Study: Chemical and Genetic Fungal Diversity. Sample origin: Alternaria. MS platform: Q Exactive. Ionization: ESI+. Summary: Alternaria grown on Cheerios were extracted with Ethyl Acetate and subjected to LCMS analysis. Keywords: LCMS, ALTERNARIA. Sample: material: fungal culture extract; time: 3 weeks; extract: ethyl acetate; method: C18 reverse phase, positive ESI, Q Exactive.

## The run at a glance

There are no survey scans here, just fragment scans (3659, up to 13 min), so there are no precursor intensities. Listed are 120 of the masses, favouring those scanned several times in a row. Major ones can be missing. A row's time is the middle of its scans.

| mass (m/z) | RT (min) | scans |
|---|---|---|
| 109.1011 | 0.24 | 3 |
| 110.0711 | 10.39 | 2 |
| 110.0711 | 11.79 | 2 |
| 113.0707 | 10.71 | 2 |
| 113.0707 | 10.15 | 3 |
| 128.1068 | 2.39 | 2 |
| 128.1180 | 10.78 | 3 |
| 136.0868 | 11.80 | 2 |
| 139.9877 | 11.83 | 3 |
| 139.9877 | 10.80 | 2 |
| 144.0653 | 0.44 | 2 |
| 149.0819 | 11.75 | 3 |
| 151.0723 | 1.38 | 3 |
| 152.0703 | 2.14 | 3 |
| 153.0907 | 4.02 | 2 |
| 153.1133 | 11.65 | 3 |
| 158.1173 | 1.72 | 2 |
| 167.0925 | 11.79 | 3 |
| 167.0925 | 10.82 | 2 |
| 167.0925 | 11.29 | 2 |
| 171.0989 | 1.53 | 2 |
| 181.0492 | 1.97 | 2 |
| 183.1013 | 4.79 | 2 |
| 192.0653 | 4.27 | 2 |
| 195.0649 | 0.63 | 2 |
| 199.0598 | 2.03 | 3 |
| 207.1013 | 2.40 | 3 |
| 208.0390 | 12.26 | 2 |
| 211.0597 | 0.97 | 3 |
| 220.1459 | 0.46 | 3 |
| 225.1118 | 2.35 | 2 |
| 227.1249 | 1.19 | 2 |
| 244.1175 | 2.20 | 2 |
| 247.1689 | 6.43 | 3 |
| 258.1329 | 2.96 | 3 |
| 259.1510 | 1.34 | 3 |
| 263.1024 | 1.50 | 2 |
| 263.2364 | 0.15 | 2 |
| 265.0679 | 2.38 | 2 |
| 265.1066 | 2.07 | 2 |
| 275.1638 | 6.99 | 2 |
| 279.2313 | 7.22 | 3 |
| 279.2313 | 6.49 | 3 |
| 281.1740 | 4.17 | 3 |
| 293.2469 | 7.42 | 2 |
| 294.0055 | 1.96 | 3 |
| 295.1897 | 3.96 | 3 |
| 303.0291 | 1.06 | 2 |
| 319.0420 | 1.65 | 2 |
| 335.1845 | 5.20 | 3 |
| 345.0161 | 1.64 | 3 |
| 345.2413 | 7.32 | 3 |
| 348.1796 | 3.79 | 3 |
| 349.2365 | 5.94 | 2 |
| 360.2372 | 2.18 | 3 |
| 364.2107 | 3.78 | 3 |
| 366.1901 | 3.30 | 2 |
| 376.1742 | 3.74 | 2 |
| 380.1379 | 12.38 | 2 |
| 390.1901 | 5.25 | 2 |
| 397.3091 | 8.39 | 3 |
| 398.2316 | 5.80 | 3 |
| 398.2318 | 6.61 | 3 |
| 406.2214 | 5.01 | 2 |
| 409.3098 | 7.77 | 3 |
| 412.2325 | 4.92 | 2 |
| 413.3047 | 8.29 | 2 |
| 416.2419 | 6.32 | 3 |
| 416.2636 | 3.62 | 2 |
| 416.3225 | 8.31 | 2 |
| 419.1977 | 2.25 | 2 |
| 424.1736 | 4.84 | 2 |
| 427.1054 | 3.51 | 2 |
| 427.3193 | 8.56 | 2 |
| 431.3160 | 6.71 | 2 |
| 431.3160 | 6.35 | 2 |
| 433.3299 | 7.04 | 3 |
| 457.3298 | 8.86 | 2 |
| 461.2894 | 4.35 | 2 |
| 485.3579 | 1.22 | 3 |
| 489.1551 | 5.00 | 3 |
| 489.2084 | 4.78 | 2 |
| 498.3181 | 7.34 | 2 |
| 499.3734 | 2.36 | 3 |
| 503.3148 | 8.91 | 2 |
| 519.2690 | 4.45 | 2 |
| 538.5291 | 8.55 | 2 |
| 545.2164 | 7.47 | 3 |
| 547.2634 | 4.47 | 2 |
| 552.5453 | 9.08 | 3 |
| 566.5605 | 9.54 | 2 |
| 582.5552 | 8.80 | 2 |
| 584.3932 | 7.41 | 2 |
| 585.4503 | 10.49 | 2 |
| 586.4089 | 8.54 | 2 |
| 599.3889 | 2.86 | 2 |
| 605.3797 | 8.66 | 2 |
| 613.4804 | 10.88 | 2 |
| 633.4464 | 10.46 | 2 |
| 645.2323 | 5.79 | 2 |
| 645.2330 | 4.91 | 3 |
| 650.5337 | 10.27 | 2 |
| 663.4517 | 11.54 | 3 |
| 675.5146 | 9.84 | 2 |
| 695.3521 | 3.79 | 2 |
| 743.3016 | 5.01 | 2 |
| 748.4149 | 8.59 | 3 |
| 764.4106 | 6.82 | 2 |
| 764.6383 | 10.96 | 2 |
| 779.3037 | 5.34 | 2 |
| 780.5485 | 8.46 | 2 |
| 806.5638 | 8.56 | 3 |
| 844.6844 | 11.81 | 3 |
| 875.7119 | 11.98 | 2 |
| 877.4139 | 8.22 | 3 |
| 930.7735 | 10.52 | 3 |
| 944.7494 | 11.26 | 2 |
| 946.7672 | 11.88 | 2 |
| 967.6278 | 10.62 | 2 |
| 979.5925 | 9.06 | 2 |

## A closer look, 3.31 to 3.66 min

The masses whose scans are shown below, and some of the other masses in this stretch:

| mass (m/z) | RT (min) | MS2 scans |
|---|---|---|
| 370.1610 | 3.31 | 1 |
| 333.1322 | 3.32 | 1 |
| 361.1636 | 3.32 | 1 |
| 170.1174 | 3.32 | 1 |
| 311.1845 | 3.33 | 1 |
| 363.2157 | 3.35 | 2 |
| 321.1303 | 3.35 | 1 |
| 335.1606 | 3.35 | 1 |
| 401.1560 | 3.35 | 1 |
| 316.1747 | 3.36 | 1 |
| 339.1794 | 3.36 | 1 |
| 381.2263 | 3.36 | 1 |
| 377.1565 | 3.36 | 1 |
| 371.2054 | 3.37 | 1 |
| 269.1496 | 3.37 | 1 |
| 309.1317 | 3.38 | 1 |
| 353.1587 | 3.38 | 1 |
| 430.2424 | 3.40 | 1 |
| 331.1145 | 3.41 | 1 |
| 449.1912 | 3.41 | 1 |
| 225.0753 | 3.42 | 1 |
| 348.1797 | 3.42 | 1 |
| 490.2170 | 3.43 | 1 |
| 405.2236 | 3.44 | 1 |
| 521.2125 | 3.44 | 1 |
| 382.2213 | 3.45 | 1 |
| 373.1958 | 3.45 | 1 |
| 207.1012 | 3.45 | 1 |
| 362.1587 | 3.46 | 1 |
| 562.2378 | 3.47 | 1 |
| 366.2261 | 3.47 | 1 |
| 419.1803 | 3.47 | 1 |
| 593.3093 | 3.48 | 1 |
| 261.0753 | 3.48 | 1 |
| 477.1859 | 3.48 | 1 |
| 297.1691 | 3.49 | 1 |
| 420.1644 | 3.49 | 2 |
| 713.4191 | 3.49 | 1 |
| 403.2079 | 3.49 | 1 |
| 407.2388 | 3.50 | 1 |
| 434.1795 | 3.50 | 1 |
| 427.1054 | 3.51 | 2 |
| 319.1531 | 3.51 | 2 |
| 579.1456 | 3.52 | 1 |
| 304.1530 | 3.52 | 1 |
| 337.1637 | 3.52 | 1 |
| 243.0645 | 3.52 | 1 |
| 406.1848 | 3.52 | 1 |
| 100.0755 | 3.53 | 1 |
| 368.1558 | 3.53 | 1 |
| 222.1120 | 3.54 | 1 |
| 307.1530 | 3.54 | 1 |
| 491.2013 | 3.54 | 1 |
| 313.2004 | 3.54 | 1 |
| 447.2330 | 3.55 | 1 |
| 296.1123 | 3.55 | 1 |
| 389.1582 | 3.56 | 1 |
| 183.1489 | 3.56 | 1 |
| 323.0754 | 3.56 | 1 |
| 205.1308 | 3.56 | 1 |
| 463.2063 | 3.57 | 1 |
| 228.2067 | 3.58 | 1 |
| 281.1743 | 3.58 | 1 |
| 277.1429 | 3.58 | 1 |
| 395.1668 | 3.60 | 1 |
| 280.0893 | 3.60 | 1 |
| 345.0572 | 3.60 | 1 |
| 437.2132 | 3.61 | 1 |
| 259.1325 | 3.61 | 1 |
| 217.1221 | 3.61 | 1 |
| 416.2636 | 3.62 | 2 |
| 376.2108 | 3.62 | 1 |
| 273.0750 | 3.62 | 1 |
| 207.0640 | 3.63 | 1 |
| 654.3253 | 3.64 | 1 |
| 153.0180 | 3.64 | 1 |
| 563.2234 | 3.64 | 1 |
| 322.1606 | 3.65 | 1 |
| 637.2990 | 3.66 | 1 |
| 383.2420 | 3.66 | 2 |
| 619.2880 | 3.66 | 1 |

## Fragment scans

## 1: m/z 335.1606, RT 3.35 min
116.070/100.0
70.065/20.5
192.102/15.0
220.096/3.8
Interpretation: Fragment formulas: 116.070 C5H10NO2+, 70.065 C4H8N+. C17H23N2O5+; most likely C17H22N2O5 as [M+H]+. No structure assigned. Class: Carboxylic acids and derivatives.
Ranked candidates for C17H22N2O5 [M+H]+:
  CC(O)C(=O)NC(Cc1ccccc1)C(=O)N1CCCC1C(=O)O (in silico) (22%)
  not listed (78%)

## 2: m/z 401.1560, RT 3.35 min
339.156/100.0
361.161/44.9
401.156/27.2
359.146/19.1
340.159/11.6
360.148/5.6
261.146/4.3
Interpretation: Peaks explained: 359.146 C18H24NaO6+, 339.156 C19H24NaO4+, 261.146 C14H22NaO3+. C20H26NaO7+; most likely C20H26O7 as [M+Na]+. No structure assigned.

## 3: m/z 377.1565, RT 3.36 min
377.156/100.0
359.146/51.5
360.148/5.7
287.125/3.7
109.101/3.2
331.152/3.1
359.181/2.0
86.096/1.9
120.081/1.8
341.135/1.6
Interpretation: Neutral losses: H2O to 359.146. Peaks explained: 359.146 C18H24NaO6+, 331.152 C17H24NaO5+, 287.125 C15H20NaO4+, 109.101 C8H13+. C18H26NaO7+; most likely C18H26O7 as [M+Na]+. No structure assigned.

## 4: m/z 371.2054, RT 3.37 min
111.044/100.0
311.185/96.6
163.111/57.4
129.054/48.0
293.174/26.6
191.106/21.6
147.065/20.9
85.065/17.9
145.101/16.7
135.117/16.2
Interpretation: Neutral losses: C2H4O2 to 311.185. Assigned product ions: 311.185 C17H27O5+, 111.044 C6H7O2+. C19H31O7+; most likely C19H30O7 as [M+H]+. No structure assigned.

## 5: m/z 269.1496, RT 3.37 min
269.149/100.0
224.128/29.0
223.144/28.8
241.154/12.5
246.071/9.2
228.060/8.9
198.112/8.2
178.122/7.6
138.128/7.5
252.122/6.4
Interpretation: Neutral losses: NH3 to 252.122, CO to 241.154, CH3NO to 224.128, CH2O2 to 223.144. Assigned product ions: 224.128 C12H18NO3+, 223.144 C12H19N2O2+. Best ion formula, uncertain: C13H21N2O4+.

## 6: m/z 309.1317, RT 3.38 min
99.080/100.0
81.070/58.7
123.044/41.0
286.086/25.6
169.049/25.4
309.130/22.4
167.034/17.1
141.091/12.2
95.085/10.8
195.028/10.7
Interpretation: Assigned ions: 99.080 C6H11O+, 81.070 C6H9+. Tentatively 11-Hydroxycurvularin, CC1CCCC(O)CC(=O)c2c(O)cc(O)cc2CC(=O)O1 (C16H20O6, [M+H]+).
Ranked candidates for C16H20O6 [M+H]+:
  11-Hydroxycurvularin, CC1CCCC(O)CC(=O)c2c(O)cc(O)cc2CC(=O)O1 (67%)
  Curvulone C, CC1CCCC(CC(=O)c2c(O)cc(O)cc2CC(=O)O)O1 (9%)
  Sumalactone D, CC(O)C1CCCCC(=O)c2c(O)cc(O)cc2CC(=O)O1 (4%)
  not listed (20%)

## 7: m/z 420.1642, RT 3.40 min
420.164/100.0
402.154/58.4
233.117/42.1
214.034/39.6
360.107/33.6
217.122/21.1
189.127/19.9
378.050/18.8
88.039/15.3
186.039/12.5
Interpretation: Assigned product ions: 402.154 C21H24NO7+, 233.117 C14H17O3+, 214.034 C8H8NO6+. C21H26NO8+; most likely C21H25NO8 as [M+H]+. No structure assigned.

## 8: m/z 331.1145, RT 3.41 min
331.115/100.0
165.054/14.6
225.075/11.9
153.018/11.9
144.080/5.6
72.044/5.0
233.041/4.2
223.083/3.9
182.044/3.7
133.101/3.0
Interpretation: Fragments with one fitting formula: 144.080 C10H10N+, 72.044 C3H6NO+.

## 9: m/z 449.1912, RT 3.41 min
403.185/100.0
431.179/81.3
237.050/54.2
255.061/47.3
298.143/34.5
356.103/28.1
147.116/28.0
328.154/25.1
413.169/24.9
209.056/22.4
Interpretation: Neutral losses: 2 H2O to 413.169, CH2O2 to 403.185. Assigned product ions: 403.185 C21H27N2O6+, 237.050 C10H9N2O5+. C22H29N2O8+; most likely C22H28N2O8 as [M+H]+. No structure assigned. Class: Carboxylic acids and derivatives.

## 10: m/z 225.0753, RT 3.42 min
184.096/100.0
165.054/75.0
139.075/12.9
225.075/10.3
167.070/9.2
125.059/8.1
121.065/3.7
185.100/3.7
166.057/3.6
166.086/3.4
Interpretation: Neutral losses: C2H4O2 to 165.054, C3H2O3 to 139.075. Fragment formulas: 167.070 C9H11O3+, 165.054 C9H9O3+, 139.075 C8H11O2+, 125.059 C7H9O2+. Best ion formula, uncertain: C11H13O5+. Much of the strong signal is not assigned to this ion.

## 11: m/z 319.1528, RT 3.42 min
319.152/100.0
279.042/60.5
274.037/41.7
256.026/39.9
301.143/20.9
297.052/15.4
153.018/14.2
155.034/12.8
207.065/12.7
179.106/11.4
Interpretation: Neutral losses: H2O to 301.143. Peaks explained: 301.143 C18H21O4+, 207.065 C11H11O4+, 155.034 C7H7O4+, 153.018 C7H5O4+. Best ion formula, uncertain: C18H23O5+.

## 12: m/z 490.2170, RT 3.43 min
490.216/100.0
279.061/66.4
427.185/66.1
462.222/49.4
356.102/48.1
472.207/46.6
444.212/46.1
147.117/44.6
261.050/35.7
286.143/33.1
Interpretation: Assigned ions: 462.222 C23H32N3O7+, 427.185 C23H27N2O6+, 279.061 C12H11N2O6+. C24H32N3O8+; most likely C24H31N3O8 as [M+H]+. No structure assigned. Class: Carboxylic acids and derivatives.

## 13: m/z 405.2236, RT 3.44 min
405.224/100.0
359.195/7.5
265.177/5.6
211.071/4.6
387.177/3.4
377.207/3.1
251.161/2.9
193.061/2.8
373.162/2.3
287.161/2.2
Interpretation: The ion is C21H34NaO6+. This scan alone may not settle the call.

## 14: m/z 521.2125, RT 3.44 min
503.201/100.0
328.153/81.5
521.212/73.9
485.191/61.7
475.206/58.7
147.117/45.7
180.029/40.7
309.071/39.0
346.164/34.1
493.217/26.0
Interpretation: Neutral losses: H2O to 503.201, CO to 493.217, 2 H2O to 485.191, CH2O2 to 475.206. Fragments: 503.201 C25H31N2O9+, 485.191 C25H29N2O8+, 475.206 C24H31N2O8+, 328.153 C19H22NO4+, 180.029 C8H6NO4+, 147.117 C11H15+. C25H33N2O10+; most likely C25H32N2O10 as [M+H]+. No structure assigned.

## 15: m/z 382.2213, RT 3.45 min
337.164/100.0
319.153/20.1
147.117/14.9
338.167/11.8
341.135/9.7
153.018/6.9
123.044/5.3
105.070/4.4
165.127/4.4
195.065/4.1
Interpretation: Neutral losses: C2H7N to 337.164. C20H32NO6+; most likely C20H28O6 as [M+NH4]+. No structure assigned.

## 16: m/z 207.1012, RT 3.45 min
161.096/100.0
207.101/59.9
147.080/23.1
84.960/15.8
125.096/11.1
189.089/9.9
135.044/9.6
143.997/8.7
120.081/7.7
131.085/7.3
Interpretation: Neutral losses: CH2O2 to 161.096, C2H4O2 to 147.080. The ion is C12H15O3+. This scan alone may not settle the call.

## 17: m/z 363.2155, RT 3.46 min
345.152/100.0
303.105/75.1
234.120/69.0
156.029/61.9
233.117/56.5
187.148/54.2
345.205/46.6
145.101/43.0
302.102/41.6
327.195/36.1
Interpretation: Neutral losses: H2O to 345.205, 2 H2O to 327.195. Fragment formulas: 233.117 C14H17O3+, 187.148 C14H19+. C21H31O5+; most likely C21H30O5 as [M+H]+. No structure assigned.
Ranked candidates for C21H30O5 [M+H]+:
  17,21-dihydroxy-5beta-pregnane-3,11,20-trione, CC12CCC(=O)CC1CCC1C2C(=O)CC2(C)C1CCC2(O)C(=O)CO (31%)
  not listed (69%)

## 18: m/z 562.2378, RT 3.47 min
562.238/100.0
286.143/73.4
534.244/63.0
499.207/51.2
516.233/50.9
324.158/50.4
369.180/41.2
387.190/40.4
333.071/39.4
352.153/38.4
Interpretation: Neutral losses: CO to 534.244, CH2O2 to 516.233. Best ion formula, uncertain: C27H36N3O10+. Another ion of the same compound would help confirm this.

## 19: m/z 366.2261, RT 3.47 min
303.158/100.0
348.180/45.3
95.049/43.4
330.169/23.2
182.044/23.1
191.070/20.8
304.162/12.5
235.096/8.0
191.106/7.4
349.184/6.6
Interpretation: Likely metal adduct ion.

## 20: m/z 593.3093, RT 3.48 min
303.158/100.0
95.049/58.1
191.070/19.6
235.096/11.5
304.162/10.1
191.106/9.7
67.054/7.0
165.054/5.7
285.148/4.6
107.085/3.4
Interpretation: Tentative formulas, best first: C35H45O8+ 0.87. Top candidate: [M+H]+ of C35H44O8. If C35H45O8+: assigned ions: 303.158 C18H23O4+, 95.049 C6H7O+.

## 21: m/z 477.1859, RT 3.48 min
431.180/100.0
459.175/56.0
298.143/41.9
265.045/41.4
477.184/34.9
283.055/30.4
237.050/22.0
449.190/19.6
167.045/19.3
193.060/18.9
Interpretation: Fragment formulas: 459.175 C23H27N2O8+, 431.180 C22H27N2O7+, 298.143 C18H20NO3+. C23H29N2O9+; most likely C23H28N2O9 as [M+H]+. No structure assigned.

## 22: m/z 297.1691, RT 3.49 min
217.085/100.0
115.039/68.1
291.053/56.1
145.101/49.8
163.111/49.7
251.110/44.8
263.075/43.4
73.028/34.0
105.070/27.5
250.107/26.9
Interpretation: Fragments with one fitting formula: 163.111 C11H15O+, 145.101 C11H13+, 115.039 C5H7O3+, 105.070 C8H9+, 73.028 C3H5O2+.

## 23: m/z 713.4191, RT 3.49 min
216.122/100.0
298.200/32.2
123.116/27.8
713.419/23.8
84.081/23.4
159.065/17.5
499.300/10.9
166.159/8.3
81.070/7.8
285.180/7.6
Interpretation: Assigned product ions: 298.200 C16H28NO4+, 216.122 C10H18NO4+. Best ion formula, uncertain: C36H61N2O12+.

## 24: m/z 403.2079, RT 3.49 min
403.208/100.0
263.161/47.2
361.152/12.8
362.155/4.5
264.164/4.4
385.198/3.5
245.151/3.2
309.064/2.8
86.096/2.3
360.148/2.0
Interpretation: C21H32NaO6+; most likely C21H32O6 as [M+Na]+. No structure assigned. This scan alone may not settle the call.

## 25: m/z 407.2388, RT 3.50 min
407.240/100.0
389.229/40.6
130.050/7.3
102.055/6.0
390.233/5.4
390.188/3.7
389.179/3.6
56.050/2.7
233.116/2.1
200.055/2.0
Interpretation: Neutral losses: H2O to 389.229. C21H36NaO6+; most likely C21H36O6 as [M+Na]+. No structure assigned. This scan alone may not settle the call.
Ranked candidates for C21H36O6 [M+Na]+:
  dihydrostemphyloxin I, CCC(CO)C1C(C)(O)C(=O)C2CC(C)(O)CC(C)C2C1(C)C(=O)CCO (13%)
  Dihydrosarcostin, CC(O)C1(O)CCC2(O)C3(O)CCC4CC(O)CCC4(C)C3CC(O)C12C (4%)
  not listed (83%)

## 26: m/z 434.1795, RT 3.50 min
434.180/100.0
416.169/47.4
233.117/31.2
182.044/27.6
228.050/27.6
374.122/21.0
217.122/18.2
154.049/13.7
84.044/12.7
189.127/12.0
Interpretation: Assigned product ions: 416.169 C22H26NO7+, 233.117 C14H17O3+. C22H28NO8+; most likely C22H27NO8 as [M+H]+. No structure assigned.

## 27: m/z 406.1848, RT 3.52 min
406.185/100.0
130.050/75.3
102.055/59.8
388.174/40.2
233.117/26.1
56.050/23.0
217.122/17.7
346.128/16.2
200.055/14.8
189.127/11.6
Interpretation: Assigned ions: 388.174 C21H26NO6+, 130.050 C5H8NO3+, 102.055 C4H8NO2+. C21H28NO7+; most likely C21H27NO7 as [M+H]+. No structure assigned.

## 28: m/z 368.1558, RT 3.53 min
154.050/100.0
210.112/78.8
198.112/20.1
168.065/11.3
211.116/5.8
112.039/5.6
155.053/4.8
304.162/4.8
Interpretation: Fragments with one fitting formula: 168.065 C8H10NO3+, 154.050 C7H8NO3+, 112.039 C5H6NO2+.

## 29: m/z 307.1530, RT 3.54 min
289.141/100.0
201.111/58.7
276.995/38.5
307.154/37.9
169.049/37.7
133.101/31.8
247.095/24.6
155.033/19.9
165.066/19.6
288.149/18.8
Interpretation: Fragments: 247.095 C14H15O4+, 201.111 C10H17O4+, 169.049 C8H9O4+. C17H23O5+; most likely C17H22O5 as [M+H]+. No structure assigned.

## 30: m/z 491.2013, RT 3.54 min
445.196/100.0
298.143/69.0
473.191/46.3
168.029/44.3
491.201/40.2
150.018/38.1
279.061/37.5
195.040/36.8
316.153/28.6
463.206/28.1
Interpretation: Fragments: 445.196 C23H29N2O7+, 298.143 C18H20NO3+. C24H31N2O9+; most likely C24H30N2O9 as [M+H]+. No structure assigned.

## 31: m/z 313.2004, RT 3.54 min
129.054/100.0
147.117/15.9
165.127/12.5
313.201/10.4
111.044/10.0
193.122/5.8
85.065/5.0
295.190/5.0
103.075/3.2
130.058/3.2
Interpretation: Peaks explained: 193.122 C12H17O2+, 165.127 C11H17O+, 147.117 C11H15+, 129.054 C6H9O3+, 111.044 C6H7O2+, 85.065 C5H9O+. Best ion formula, uncertain: C17H29O5+.

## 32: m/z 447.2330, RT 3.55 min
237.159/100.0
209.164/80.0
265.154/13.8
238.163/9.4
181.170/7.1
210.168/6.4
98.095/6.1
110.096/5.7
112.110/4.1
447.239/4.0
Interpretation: Tentative formulas, best first: C20H35N2O9+ 0.55. If C20H35N2O9+: fragments: 265.154 C14H21N2O3+, 237.159 C13H21N2O2+, 209.164 C12H21N2O+.

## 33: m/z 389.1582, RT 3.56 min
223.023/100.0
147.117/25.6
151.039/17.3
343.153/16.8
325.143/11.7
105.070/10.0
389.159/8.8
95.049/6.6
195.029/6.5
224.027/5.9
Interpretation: Fragment formulas: 223.023 C10H7O6+, 147.117 C11H15+. C21H25O7+; most likely C21H24O7 as [M+H]+. No structure assigned.

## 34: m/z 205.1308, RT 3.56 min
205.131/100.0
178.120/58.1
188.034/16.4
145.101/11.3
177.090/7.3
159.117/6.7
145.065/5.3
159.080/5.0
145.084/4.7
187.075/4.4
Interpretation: Neutral losses: HCN to 178.120. Best ion formula, uncertain: C10H18N2NaO+. This scan alone may not settle the call.

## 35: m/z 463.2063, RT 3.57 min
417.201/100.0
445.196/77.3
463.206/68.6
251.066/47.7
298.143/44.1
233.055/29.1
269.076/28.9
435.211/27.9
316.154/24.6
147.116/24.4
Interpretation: Assigned ions: 445.196 C23H29N2O7+, 417.201 C22H29N2O6+, 298.143 C18H20NO3+, 251.066 C11H11N2O5+. The ion is C23H31N2O8+. Class: Carboxylic acids and derivatives.

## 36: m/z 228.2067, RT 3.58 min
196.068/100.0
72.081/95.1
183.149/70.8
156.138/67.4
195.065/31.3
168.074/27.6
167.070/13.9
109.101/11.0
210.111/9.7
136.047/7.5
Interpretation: Neutral losses: C2H7N to 183.149. The ion is C12H26N3O+. This scan alone may not settle the call.

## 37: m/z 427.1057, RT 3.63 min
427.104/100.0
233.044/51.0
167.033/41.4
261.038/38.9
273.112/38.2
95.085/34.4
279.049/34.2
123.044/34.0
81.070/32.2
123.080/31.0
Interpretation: Fragments with one fitting formula: 123.080 C8H11O+, 123.044 C7H7O2+, 95.085 C7H11+, 81.070 C6H9+. Tentative formulas, best first: C20H19N4O5S+ 0.41.

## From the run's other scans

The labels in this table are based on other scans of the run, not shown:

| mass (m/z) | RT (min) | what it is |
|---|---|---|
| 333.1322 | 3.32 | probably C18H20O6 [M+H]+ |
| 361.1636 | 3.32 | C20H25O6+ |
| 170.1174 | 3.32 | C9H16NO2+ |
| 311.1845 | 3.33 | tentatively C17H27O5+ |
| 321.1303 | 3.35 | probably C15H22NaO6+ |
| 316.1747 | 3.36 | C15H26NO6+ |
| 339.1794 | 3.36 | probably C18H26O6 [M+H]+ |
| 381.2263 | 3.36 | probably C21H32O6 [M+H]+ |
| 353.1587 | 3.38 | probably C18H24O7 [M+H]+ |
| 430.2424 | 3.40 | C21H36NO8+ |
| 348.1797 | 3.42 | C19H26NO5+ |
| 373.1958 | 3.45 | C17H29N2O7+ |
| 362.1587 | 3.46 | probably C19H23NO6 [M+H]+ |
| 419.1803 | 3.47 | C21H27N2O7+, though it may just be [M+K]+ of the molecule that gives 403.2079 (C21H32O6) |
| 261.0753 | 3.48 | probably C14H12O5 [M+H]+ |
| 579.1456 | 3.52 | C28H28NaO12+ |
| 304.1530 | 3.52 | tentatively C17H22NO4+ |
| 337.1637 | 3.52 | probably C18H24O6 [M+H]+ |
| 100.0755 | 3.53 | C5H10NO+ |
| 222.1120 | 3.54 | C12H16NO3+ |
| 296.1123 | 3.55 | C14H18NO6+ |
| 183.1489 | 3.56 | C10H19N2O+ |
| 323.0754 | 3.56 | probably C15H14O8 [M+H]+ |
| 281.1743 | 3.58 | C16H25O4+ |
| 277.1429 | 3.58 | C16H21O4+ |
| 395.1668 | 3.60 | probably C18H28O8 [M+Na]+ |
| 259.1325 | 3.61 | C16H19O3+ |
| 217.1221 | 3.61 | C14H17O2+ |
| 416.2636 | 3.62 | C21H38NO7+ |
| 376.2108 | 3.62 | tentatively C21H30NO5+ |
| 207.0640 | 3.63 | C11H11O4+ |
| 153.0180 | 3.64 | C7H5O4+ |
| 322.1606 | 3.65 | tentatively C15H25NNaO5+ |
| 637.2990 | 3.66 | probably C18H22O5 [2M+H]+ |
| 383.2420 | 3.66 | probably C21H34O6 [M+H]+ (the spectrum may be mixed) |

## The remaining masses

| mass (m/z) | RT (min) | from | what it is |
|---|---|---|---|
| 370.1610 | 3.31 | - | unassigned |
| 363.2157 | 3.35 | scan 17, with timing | probably [M+H-H2O]+ of the molecule that gives 381.2263 (C21H32O6) |
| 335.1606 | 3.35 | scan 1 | probably C17H22N2O5 [M+H]+ |
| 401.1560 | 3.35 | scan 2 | probably C20H26O7 [M+Na]+ |
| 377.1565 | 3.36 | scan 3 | probably C18H26O7 [M+Na]+ |
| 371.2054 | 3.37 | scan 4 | probably C19H30O7 [M+H]+ |
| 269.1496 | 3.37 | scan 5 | tentatively C13H21N2O4+ |
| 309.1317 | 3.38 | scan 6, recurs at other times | tentatively 11-Hydroxycurvularin, C16H20O6 [M+H]+ (perhaps background, or a peak's tail) |
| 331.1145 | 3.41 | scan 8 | unassigned |
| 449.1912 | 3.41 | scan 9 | probably C22H28N2O8 [M+H]+ |
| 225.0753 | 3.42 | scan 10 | tentatively C11H13O5+ (the spectrum may be mixed) |
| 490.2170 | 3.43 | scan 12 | probably C24H31N3O8 [M+H]+ |
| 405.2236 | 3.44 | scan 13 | probably C21H34NaO6+ |
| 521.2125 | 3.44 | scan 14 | probably C25H32N2O10 [M+H]+ |
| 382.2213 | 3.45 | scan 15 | probably C20H28O6 [M+NH4]+ |
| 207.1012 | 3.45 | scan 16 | probably C12H15O3+ |
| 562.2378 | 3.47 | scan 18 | tentatively C27H36N3O10+ |
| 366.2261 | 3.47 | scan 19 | probably a metal adduct ion |
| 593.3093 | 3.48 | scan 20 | unassigned |
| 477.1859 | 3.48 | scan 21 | probably C23H28N2O9 [M+H]+ |
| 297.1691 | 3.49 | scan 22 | unassigned |
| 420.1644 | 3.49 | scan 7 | probably C21H25NO8 [M+H]+ |
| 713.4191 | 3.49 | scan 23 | tentatively C36H61N2O12+ |
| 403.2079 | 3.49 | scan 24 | probably C21H32O6 [M+Na]+ |
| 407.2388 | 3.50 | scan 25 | probably C21H36O6 [M+Na]+ |
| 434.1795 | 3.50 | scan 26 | probably C22H27NO8 [M+H]+ |
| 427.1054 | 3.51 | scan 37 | unassigned |
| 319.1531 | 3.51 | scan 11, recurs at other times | tentatively C18H23O5+ (perhaps background, or a peak's tail) |
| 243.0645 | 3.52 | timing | probably [M+H-H2O]+ of the molecule that gives 261.0753 (C14H12O5) |
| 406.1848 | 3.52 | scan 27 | probably C21H27NO7 [M+H]+ |
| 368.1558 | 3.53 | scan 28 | unassigned |
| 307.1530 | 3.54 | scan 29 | probably C17H22O5 [M+H]+ |
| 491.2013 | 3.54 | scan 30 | probably C24H30N2O9 [M+H]+ |
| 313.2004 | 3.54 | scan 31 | tentatively C17H29O5+ |
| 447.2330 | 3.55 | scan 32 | unassigned |
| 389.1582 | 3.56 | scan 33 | probably C21H24O7 [M+H]+ |
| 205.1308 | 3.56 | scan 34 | tentatively C10H18N2NaO+ |
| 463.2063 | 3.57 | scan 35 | C23H31N2O8+ |
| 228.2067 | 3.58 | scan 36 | probably C12H26N3O+ |
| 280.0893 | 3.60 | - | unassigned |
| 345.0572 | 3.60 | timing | probably [M+Na]+ of the molecule that gives 323.0754 (C15H14O8) |
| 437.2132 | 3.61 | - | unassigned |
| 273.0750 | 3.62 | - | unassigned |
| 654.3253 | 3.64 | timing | probably [2M+NH4]+ of the molecule that gives 637.2990 (C18H22O5) |
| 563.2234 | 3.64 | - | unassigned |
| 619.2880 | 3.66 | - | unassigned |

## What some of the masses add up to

- At 3.36 min, 2 masses probably come from one molecule, C21H32O6: 381.2263 [M+H]+ and 363.2157 [M+H-H2O]+.
- At 3.48 min, 2 masses probably come from one molecule, C14H12O5: 261.0753 [M+H]+ and 243.0645 [M+H-H2O]+.
- At 3.56 min, 2 masses probably come from one molecule, C15H14O8: 323.0754 [M+H]+ and 345.0572 [M+Na]+.
- At 3.66 min, 2 masses probably come from one molecule, C18H22O5: 637.2990 [2M+H]+ and 654.3253 [2M+NH4]+.